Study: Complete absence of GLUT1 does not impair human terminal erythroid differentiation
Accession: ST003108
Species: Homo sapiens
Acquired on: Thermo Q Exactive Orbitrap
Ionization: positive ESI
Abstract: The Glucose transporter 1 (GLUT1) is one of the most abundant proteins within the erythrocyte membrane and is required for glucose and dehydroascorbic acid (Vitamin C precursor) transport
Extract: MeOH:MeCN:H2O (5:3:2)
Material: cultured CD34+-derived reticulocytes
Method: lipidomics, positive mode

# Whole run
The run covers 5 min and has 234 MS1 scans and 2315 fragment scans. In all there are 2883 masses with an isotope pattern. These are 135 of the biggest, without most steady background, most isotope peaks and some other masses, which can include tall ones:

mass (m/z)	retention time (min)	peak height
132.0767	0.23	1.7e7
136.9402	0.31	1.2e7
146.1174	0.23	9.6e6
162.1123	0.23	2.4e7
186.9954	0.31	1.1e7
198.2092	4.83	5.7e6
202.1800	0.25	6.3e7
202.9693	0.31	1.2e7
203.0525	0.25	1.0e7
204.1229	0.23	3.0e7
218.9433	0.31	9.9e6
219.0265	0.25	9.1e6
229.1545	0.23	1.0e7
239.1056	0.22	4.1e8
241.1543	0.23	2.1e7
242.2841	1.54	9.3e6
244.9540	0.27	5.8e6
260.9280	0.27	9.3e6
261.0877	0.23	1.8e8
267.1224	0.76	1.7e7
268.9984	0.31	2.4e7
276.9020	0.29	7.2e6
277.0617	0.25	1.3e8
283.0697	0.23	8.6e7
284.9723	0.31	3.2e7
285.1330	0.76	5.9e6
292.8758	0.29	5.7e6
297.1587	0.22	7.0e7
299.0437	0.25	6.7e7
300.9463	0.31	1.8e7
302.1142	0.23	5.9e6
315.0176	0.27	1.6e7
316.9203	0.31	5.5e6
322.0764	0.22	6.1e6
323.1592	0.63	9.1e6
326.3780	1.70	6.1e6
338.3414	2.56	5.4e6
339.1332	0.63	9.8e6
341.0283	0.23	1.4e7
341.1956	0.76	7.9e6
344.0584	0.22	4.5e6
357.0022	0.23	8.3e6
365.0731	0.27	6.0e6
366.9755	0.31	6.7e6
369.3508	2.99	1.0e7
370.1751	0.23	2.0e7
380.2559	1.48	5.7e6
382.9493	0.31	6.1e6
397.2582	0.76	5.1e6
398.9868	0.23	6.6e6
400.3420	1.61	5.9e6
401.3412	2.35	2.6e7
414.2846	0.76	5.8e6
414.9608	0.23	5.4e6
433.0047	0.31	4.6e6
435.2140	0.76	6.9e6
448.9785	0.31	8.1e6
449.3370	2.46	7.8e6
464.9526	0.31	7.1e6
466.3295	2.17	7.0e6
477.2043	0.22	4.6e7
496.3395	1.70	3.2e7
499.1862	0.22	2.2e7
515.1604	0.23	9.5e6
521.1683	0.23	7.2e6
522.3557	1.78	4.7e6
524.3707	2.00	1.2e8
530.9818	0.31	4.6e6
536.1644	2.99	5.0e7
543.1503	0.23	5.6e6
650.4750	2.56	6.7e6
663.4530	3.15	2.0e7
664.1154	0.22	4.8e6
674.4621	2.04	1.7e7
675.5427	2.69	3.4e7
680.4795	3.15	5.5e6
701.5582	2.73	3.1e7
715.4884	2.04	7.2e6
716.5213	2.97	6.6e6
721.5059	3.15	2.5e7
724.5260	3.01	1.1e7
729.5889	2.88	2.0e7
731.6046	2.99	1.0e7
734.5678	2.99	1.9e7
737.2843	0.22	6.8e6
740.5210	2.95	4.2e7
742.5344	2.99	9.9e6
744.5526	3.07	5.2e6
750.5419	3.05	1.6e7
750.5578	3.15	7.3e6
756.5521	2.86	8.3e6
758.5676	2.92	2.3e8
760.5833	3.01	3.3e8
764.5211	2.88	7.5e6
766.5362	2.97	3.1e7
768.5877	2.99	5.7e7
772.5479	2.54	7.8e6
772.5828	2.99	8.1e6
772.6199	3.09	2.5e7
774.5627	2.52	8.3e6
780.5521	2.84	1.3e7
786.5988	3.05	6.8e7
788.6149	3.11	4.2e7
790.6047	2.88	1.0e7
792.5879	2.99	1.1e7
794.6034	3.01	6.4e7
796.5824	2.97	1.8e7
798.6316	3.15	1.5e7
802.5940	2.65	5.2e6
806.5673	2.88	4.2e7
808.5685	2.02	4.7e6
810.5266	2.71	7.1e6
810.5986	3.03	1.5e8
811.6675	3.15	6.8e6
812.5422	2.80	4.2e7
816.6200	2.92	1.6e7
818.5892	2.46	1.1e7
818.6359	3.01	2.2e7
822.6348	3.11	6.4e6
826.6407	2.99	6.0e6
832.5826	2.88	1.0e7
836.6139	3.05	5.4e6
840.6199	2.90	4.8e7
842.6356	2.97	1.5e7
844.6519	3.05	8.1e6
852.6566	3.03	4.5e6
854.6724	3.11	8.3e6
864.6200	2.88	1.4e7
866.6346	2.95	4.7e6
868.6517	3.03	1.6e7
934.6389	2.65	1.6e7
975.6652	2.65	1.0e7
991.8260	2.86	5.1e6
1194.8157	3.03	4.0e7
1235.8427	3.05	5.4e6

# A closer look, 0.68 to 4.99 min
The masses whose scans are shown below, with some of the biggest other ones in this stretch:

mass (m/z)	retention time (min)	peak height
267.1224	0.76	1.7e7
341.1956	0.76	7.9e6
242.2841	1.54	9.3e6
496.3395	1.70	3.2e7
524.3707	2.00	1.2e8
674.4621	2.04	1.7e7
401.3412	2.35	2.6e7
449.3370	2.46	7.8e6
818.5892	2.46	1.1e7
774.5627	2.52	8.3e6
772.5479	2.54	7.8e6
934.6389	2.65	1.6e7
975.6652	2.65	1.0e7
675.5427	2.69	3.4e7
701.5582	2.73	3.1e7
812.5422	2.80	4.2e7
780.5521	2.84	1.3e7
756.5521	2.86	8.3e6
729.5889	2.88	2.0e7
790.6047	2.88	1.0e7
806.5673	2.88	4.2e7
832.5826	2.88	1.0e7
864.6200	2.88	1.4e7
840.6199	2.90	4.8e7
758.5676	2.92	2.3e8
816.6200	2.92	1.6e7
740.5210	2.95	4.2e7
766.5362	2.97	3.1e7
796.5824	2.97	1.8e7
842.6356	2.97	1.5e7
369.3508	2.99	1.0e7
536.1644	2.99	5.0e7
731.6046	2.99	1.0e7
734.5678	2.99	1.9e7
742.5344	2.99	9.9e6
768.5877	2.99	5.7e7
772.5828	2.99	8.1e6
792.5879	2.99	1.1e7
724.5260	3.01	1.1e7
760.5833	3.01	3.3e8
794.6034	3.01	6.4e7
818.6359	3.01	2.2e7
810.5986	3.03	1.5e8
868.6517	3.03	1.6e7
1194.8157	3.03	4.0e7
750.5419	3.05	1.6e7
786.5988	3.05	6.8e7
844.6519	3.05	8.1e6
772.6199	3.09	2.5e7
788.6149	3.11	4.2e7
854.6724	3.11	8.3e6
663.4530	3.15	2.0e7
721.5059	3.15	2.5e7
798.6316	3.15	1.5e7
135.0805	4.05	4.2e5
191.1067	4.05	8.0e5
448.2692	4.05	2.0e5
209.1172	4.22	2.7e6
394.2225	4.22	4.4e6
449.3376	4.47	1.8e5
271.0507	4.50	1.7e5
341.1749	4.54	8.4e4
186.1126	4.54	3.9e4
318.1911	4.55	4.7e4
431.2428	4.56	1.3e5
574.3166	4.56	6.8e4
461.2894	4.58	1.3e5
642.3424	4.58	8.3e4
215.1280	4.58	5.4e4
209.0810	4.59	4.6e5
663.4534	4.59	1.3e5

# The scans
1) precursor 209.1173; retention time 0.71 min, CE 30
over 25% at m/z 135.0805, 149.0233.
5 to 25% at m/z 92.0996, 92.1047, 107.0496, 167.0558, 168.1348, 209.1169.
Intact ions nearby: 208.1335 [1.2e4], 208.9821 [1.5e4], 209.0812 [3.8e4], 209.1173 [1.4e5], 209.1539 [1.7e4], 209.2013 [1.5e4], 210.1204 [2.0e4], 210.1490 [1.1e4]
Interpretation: Composition C12H17O3+; not identified further.
Peak assignments:
- 107.0496 C7H7O+ (C5H10O2 lost)
- 135.0805 C9H11O+ (C3H6O2 lost)
- 209.1169 precursor

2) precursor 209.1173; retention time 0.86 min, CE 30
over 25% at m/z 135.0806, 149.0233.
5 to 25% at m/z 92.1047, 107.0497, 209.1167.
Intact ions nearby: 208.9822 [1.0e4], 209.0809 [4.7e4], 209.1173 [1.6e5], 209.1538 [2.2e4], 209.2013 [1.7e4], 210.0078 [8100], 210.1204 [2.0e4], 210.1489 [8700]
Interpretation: Composition C12H17O3+; not identified further. Possibly formed in the source.
Peak assignments:
- 107.0497 C7H7O+ (C5H10O2 lost)
- 135.0806 C9H11O+ (C3H6O2 lost)
- 209.1167 precursor

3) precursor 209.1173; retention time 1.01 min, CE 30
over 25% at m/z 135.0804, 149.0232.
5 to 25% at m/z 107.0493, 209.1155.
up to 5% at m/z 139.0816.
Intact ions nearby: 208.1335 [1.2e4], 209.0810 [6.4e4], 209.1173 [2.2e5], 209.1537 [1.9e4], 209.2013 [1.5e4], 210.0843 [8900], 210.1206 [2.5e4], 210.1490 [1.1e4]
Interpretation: Composition C12H17O3+; not identified further. Possibly formed in the source.
Peak assignments:
- 107.0493 C7H7O+ (C5H10O2 lost)
- 135.0804 C9H11O+ (C3H6O2 lost)
- 209.1155 precursor

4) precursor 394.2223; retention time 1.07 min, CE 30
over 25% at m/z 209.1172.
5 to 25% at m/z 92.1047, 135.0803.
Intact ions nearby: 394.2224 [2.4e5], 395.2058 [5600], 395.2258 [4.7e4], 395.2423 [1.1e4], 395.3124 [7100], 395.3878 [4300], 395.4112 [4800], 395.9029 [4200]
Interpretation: C21H28O6, seen as [M+NH4]+; assigned to Bisphenol A bis(2,3-dihydroxypropyl) ether, CC(C)(c1ccc(OCC(O)CO)cc1)c1ccc(OCC(O)CO)cc1. Class: Benzene and substituted derivatives.
Candidates for C21H28O6 [M+NH4]+, with the chance of each:
- 0.93 Bisphenol A bis(2,3-dihydroxypropyl) ether, CC(C)(c1ccc(OCC(O)CO)cc1)c1ccc(OCC(O)CO)cc1
- 0.07 not listed
Peak assignments:
- 135.0803 C9H11O+
- 209.1172 C12H17O3+ (C9H15NO3 lost)

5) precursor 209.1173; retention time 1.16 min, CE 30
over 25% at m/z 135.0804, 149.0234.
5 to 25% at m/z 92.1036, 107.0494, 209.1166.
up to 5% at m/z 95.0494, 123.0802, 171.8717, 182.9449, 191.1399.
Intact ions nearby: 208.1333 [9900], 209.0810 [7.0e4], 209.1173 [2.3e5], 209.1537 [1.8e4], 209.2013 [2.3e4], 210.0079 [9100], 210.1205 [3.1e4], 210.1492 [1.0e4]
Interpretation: Elutes with scan 4, whose fragments include this mass, so it may be a piece broken off in the ion source. Going by this scan only: Composition C12H17O3+; not identified further. Possibly formed in the source.
Peak assignments:
- 107.0494 C7H7O+ (C5H10O2 lost)
- 123.0802 C8H11O+ (C4H6O2 lost)
- 135.0804 C9H11O+ (C3H6O2 lost)
- 209.1166 precursor

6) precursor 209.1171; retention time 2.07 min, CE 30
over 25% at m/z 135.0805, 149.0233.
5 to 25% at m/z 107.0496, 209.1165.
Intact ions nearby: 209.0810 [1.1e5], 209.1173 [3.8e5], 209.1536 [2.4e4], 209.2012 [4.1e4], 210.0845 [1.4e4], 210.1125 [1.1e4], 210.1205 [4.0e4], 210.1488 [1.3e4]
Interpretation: This mass peaks at the same time as that of scan 4, whose fragments include this mass, so it may be a piece formed before the scan. Going by this scan only: Composition C12H17O3+; not identified further. Possibly formed in the source.
Peak assignments:
- 107.0496 C7H7O+ (C5H10O2 lost)
- 135.0805 C9H11O+ (C3H6O2 lost)
- 209.1165 precursor

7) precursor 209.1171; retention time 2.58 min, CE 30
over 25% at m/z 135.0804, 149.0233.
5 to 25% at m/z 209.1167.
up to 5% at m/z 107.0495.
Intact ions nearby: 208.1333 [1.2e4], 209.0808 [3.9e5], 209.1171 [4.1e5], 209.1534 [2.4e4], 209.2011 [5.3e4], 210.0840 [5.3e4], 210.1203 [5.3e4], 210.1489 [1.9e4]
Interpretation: This mass peaks at the same time as that of scan 4, which has this ion among its fragments, so it may be a piece formed before the scan. Going by this scan only: Composition C12H17O3+; not identified further. Possibly formed in the source. The spectrum may be mixed.

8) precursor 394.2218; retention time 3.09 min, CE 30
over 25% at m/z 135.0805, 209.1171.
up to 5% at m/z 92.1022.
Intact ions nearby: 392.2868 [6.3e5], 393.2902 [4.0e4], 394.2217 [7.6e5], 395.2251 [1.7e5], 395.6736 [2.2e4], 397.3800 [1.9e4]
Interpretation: Likely Bisphenol A bis(2,3-dihydroxypropyl) ether, CC(C)(c1ccc(OCC(O)CO)cc1)c1ccc(OCC(O)CO)cc1 (C21H28O6, [M+NH4]+). This scan alone may not settle the call.
Candidates for C21H28O6 [M+NH4]+, with the chance of each:
- 0.86 Bisphenol A bis(2,3-dihydroxypropyl) ether, CC(C)(c1ccc(OCC(O)CO)cc1)c1ccc(OCC(O)CO)cc1
- 0.14 not listed
Peak assignments:
- 135.0805 C9H11O+
- 209.1171 C12H17O3+ (C9H15NO3 lost)

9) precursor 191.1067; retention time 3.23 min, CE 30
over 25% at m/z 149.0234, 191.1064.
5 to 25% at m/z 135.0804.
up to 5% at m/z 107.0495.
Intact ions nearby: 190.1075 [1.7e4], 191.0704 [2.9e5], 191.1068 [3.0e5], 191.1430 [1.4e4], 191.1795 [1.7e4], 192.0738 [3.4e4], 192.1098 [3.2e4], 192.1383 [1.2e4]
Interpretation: Composition C12H15O2+; not identified further. Another ion of the same compound would help confirm this. Some main peaks are unassigned, so the spectrum may be mixed. The spectrum may be mixed.

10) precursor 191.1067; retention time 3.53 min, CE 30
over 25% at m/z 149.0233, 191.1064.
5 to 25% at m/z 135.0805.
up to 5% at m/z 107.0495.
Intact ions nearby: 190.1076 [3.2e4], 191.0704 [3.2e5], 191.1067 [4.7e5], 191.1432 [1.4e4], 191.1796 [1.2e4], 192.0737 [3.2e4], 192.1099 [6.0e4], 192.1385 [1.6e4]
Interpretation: Composition C12H15O2+; not identified further. Another ion of the same compound would help confirm this. Some main peaks are unassigned, so the spectrum may be mixed.

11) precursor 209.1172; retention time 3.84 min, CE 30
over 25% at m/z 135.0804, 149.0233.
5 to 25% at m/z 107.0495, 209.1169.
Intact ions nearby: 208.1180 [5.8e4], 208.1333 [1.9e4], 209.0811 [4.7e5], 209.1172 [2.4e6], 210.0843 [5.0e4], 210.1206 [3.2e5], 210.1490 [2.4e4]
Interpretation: This mass peaks at the same time as that of scan 4, whose fragments include this mass, so it may be a piece formed before the scan. Going by this scan only: Composition C12H17O3+; not identified further. Possibly formed in the source.
Peak assignments:
- 107.0495 C7H7O+ (C5H10O2 lost)
- 135.0804 C9H11O+ (C3H6O2 lost)
- 209.1169 precursor

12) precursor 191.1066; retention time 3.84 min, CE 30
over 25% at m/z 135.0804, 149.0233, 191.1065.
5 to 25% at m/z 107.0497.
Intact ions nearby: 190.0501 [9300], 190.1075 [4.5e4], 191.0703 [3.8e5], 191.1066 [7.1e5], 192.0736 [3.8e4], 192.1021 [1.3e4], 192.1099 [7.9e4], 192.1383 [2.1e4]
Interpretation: Composition C12H15O2+; not identified further. Another ion of the same compound would help confirm this. Some main peaks are unassigned, so the spectrum may be mixed.

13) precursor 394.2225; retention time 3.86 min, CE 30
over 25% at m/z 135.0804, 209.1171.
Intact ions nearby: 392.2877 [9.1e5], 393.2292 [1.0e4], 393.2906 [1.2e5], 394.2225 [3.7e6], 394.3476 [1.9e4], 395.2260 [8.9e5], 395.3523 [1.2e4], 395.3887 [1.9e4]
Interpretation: C21H28O6, seen as [M+NH4]+; assigned to Bisphenol A bis(2,3-dihydroxypropyl) ether, CC(C)(c1ccc(OCC(O)CO)cc1)c1ccc(OCC(O)CO)cc1.
Candidates for C21H28O6 [M+NH4]+, with the chance of each:
- 0.93 Bisphenol A bis(2,3-dihydroxypropyl) ether, CC(C)(c1ccc(OCC(O)CO)cc1)c1ccc(OCC(O)CO)cc1
- 0.07 not listed
Peak assignments:
- 135.0804 C9H11O+
- 209.1171 C12H17O3+ (C9H15NO3 lost)

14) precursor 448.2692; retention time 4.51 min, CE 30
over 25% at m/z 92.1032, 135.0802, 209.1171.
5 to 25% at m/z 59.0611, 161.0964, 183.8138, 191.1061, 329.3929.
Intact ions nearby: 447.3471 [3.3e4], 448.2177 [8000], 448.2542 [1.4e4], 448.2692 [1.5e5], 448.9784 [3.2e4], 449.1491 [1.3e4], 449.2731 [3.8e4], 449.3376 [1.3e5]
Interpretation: Ion C25H38NO6+, likely [M+NH4]+ of C25H34O6; structure open.
Peak assignments:
- 135.0802 C9H11O+
- 161.0964 C11H13O+
- 209.1171 C12H17O3+

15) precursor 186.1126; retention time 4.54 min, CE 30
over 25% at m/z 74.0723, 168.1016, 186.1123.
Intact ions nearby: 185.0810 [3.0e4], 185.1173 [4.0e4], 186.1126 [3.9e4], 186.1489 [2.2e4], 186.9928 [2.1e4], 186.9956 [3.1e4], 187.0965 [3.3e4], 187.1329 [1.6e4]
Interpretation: Ion formula probably C9H16NO3+. This scan alone may not settle the call. The spectrum may be mixed.
Candidates for C9H15NO3 [M+H]+, with the chance of each:
- 0.33 Ecgonine, CN1C2CCC1C(C(=O)O)C(O)C2
- 0.67 not listed
Peak assignments:
- 168.1016 C9H14NO2+ (H2O lost)
- 186.1123 precursor

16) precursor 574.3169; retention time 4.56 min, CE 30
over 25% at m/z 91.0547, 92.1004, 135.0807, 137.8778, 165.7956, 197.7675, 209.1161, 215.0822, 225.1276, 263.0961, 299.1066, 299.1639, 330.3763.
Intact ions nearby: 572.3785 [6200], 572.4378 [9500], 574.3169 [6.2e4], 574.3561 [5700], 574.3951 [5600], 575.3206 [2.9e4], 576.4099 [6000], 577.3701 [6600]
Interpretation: Tentatively CC(C)(c1ccc(OCC(O)COCc2ccccc2)cc1)c1ccc(OCC(O)COCc2ccccc2)cc1 (C35H40O6, [M+NH4]+).

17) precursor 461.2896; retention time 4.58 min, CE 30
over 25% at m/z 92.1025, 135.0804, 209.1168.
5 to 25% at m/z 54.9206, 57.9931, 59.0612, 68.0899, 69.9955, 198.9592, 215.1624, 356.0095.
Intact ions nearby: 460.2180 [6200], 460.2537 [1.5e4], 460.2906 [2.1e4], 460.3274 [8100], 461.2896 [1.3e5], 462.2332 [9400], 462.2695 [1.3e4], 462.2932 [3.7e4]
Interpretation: Ion formula probably C27H41O6+. Another ion of the same compound would help confirm this.

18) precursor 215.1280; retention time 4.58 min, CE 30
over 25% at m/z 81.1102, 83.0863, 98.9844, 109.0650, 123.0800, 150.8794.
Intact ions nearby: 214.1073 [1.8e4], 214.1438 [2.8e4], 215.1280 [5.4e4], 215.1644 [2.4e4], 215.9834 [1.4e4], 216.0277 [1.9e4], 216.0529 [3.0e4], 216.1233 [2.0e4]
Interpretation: Composition C11H19O4+; not identified further. This scan alone may not settle the call. The spectrum may be mixed.
Candidates for C11H18O4 [M+H]+, with the chance of each:
- 0.11 dimethyl 2-(2,3-dimethylbut-3-en-2-yl)propanedioate, C=C(C)C(C)(C)C(C(=O)OC)C(=O)OC
- 0.06 COC(=O)C1(C(C)(C)O)CC2CCC1O2
- 0.04 4-(2-methoxyacetyl)-2,2,5,5-tetramethyloxolan-3-one, COCC(=O)C1C(=O)C(C)(C)OC1(C)C
- 0.79 not listed
Peak assignments:
- 83.0863 C6H11+ (C5H8O4 lost)
- 109.0650 C7H9O+ (C4H10O3 lost)
- 123.0800 C8H11O+ (C3H8O3 lost)

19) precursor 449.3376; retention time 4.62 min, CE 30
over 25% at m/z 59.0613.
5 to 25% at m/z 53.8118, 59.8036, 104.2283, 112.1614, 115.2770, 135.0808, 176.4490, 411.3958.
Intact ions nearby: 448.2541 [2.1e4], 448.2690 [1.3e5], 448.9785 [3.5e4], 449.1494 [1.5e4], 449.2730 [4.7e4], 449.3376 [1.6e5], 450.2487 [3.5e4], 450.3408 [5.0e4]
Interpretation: Ion formula probably C26H45N2O4+.
Peak assignments:
- 59.0613 C2H7N2+
- 135.0808 C9H11O+

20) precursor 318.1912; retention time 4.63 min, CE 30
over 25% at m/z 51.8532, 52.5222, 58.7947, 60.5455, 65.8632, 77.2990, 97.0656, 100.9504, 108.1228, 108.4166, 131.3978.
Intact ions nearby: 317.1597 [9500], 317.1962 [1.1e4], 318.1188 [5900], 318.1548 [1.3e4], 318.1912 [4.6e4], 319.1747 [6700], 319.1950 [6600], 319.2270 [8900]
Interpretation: Ion formula probably C15H28NO6+. Some main peaks are unassigned, so the spectrum may be mixed.

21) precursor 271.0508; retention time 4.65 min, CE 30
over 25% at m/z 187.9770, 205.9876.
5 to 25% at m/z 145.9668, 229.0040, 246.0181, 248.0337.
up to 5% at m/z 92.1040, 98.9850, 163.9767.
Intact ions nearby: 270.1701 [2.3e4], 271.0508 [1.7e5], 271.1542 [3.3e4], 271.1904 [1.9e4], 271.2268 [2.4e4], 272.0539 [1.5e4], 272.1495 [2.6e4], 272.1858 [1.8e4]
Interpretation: Reads as inorganic or metal-containing ion.

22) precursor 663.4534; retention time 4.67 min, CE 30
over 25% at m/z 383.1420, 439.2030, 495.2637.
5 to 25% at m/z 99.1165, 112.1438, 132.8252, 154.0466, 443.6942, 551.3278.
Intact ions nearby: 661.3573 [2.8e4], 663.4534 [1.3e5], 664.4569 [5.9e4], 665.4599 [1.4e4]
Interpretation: Composition C42H64O4P+; not identified further. This scan alone may not settle the call.

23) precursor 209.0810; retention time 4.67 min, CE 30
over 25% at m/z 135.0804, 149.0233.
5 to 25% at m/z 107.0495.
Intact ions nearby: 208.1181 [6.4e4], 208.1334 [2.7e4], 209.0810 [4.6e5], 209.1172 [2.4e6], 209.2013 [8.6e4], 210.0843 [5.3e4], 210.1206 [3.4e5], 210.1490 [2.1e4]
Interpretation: Ion C11H13O4+, likely [M+H]+ of C11H12O4; structure open. The spectrum may be mixed.
Peak assignments:
- 107.0495 C7H7O+ (C4H6O3 lost)
- 135.0804 C9H11O+ (C2H2O3 lost)
- 149.0233 C8H5O3+ (C3H8O lost)

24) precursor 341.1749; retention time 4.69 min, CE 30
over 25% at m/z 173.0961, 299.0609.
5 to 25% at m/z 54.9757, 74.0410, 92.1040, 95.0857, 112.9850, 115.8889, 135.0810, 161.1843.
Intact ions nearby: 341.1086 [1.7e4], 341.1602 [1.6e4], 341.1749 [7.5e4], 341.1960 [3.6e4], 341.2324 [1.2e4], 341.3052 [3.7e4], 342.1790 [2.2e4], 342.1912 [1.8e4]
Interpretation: Likely Bisphenol A diglycidyl ether, CC(C)(c1ccc(OCC2CO2)cc1)c1ccc(OCC2CO2)cc1 (C21H24O4, [M+H]+). The spectrum may be mixed.
Candidates, with the chance of each:
- 0.82 Bisphenol A diglycidyl ether, CC(C)(c1ccc(OCC2CO2)cc1)c1ccc(OCC2CO2)cc1 as [M+H]+
- 0.03 Bisphenol A (2,3-dihydroxypropyl) glycidyl ether, CC(C)(c1ccc(OCC(O)CO)cc1)c1ccc(OCC2CO2)cc1 as [M+H-H2O]+
- 0.15 not listed
Peak assignments:
- 95.0857 C7H11+
- 135.0810 C9H11O+
- 173.0961 C12H13O+ (C9H12O3 lost)

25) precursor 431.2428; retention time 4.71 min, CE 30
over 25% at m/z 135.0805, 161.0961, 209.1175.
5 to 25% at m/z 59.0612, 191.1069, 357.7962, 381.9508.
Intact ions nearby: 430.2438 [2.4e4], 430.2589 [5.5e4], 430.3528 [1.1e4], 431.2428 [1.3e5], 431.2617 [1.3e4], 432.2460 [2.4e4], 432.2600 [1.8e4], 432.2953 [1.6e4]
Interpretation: Ion C25H35O6+, likely [M+H]+ of C25H34O6; structure open.
Peak assignments:
- 135.0805 C9H11O+
- 161.0961 C11H13O+
- 191.1069 C12H15O2+
- 209.1175 C12H17O3+

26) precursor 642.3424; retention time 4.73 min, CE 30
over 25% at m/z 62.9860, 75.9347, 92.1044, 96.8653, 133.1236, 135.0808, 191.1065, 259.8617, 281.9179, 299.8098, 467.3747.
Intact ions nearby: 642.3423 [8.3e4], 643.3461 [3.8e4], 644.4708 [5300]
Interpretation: Ion C39H48NO7+, likely [M+NH4]+ of C39H44O7; structure open. Some main peaks are unassigned, so the spectrum may be mixed.

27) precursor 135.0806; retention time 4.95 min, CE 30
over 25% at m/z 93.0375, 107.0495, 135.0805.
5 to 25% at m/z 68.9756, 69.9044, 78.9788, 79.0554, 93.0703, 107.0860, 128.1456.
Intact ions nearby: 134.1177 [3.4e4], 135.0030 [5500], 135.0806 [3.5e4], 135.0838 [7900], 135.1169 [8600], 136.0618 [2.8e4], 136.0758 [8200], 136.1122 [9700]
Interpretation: Composition C9H11O+; not identified further.
Candidates for C9H10O [M+H]+, with the chance of each:
- 0.08 4-methylcyclohepta-1,3,6-triene-1-carbaldehyde, CC1=CC=C(C=O)C=CC1
- 0.08 6-methylcyclohepta-1,3,6-triene-1-carbaldehyde, CC1=CC(C=O)=CC=CC1
- 0.05 3-methyl-2-oxabicyclo[3.3.1]nona-1(8),5(9),6-triene, CC1Cc2cccc(c2)O1
- 0.79 not listed
Peak assignments:
- 79.0554 C6H7+ (C3H4O lost)
- 93.0703 C7H9+ (C2H2O lost)
- 107.0495 C7H7O+ (C2H4 lost)
- 107.0860 C8H11+ (CO lost)
- 135.0805 precursor

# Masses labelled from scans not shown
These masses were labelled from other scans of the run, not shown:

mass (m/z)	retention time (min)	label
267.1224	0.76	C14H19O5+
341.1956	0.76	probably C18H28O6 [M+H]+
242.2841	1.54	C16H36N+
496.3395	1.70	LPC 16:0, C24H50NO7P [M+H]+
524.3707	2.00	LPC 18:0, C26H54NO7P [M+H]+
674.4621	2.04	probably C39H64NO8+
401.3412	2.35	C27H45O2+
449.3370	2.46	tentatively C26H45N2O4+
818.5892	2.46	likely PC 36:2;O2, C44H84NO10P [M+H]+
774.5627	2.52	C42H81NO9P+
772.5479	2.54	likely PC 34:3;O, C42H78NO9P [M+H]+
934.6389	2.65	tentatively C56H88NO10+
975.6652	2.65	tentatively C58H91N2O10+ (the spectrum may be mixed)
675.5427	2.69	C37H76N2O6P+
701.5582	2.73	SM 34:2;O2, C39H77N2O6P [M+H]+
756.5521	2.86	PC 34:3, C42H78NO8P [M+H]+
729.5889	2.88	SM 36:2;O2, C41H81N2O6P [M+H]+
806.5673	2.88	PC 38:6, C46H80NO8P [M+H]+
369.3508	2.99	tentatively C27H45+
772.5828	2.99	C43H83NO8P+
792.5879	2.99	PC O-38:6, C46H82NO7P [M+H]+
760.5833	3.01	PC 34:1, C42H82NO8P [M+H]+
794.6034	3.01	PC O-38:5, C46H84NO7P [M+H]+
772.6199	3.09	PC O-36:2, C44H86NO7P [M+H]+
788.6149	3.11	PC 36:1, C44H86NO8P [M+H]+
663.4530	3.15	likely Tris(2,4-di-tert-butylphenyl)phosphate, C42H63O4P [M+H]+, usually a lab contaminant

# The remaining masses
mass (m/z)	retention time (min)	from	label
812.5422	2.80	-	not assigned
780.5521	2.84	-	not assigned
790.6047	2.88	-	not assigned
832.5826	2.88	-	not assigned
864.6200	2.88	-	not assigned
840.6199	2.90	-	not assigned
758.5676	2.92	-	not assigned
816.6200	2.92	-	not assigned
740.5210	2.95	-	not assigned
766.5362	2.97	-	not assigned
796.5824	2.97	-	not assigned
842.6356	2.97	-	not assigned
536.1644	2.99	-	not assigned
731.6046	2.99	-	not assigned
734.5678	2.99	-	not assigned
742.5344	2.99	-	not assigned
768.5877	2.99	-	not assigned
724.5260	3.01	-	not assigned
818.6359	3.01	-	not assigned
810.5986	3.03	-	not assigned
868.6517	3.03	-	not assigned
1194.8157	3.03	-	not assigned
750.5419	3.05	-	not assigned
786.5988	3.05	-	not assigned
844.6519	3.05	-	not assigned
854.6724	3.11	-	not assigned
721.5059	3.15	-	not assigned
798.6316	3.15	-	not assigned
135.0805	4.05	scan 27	C9H11O+
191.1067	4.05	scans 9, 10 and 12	probably C12H15O2+ (the spectrum may be mixed)
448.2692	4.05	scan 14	probably C25H34O6 [M+NH4]+
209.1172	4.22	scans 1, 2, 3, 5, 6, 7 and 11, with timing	C12H17O3+, probably an in-source fragment of the molecule that gives 394.2225 (Bisphenol A bis(2,3-dihydroxypropyl) ether), usually a lab contaminant
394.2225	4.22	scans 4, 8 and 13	Bisphenol A bis(2,3-dihydroxypropyl) ether, C21H28O6 [M+NH4]+, usually a lab contaminant
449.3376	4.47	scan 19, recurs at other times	tentatively C26H45N2O4+ (perhaps background, or a peak's tail)
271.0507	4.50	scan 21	probably an inorganic or metal-containing ion
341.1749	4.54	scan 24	likely Bisphenol A diglycidyl ether, C21H24O4 [M+H]+ (the spectrum may be mixed), usually a lab contaminant
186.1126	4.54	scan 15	tentatively C9H16NO3+ (the spectrum may be mixed)
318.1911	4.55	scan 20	tentatively C15H28NO6+ (the spectrum may be mixed)
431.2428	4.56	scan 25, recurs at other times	probably C25H34O6 [M+H]+ (perhaps background, or a peak's tail)
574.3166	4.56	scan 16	tentatively CC(C)(c1ccc(OCC(O)COCc2ccccc2)cc1)c1ccc(OCC(O)COCc2ccccc2)cc1, C35H40O6 [M+NH4]+
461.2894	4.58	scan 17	tentatively C27H41O6+
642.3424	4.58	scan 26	probably C39H44O7 [M+NH4]+ (the spectrum may be mixed)
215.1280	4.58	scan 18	probably C11H19O4+ (the spectrum may be mixed)
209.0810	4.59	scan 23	probably C11H12O4 [M+H]+ (the spectrum may be mixed)
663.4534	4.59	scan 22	probably C42H64O4P+

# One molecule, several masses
- At 4.22 min, 2 masses probably come from one molecule, Bisphenol A bis(2,3-dihydroxypropyl) ether (C21H28O6), usually a lab contaminant: 394.2225 [M+NH4]+ and 209.1172 fragment.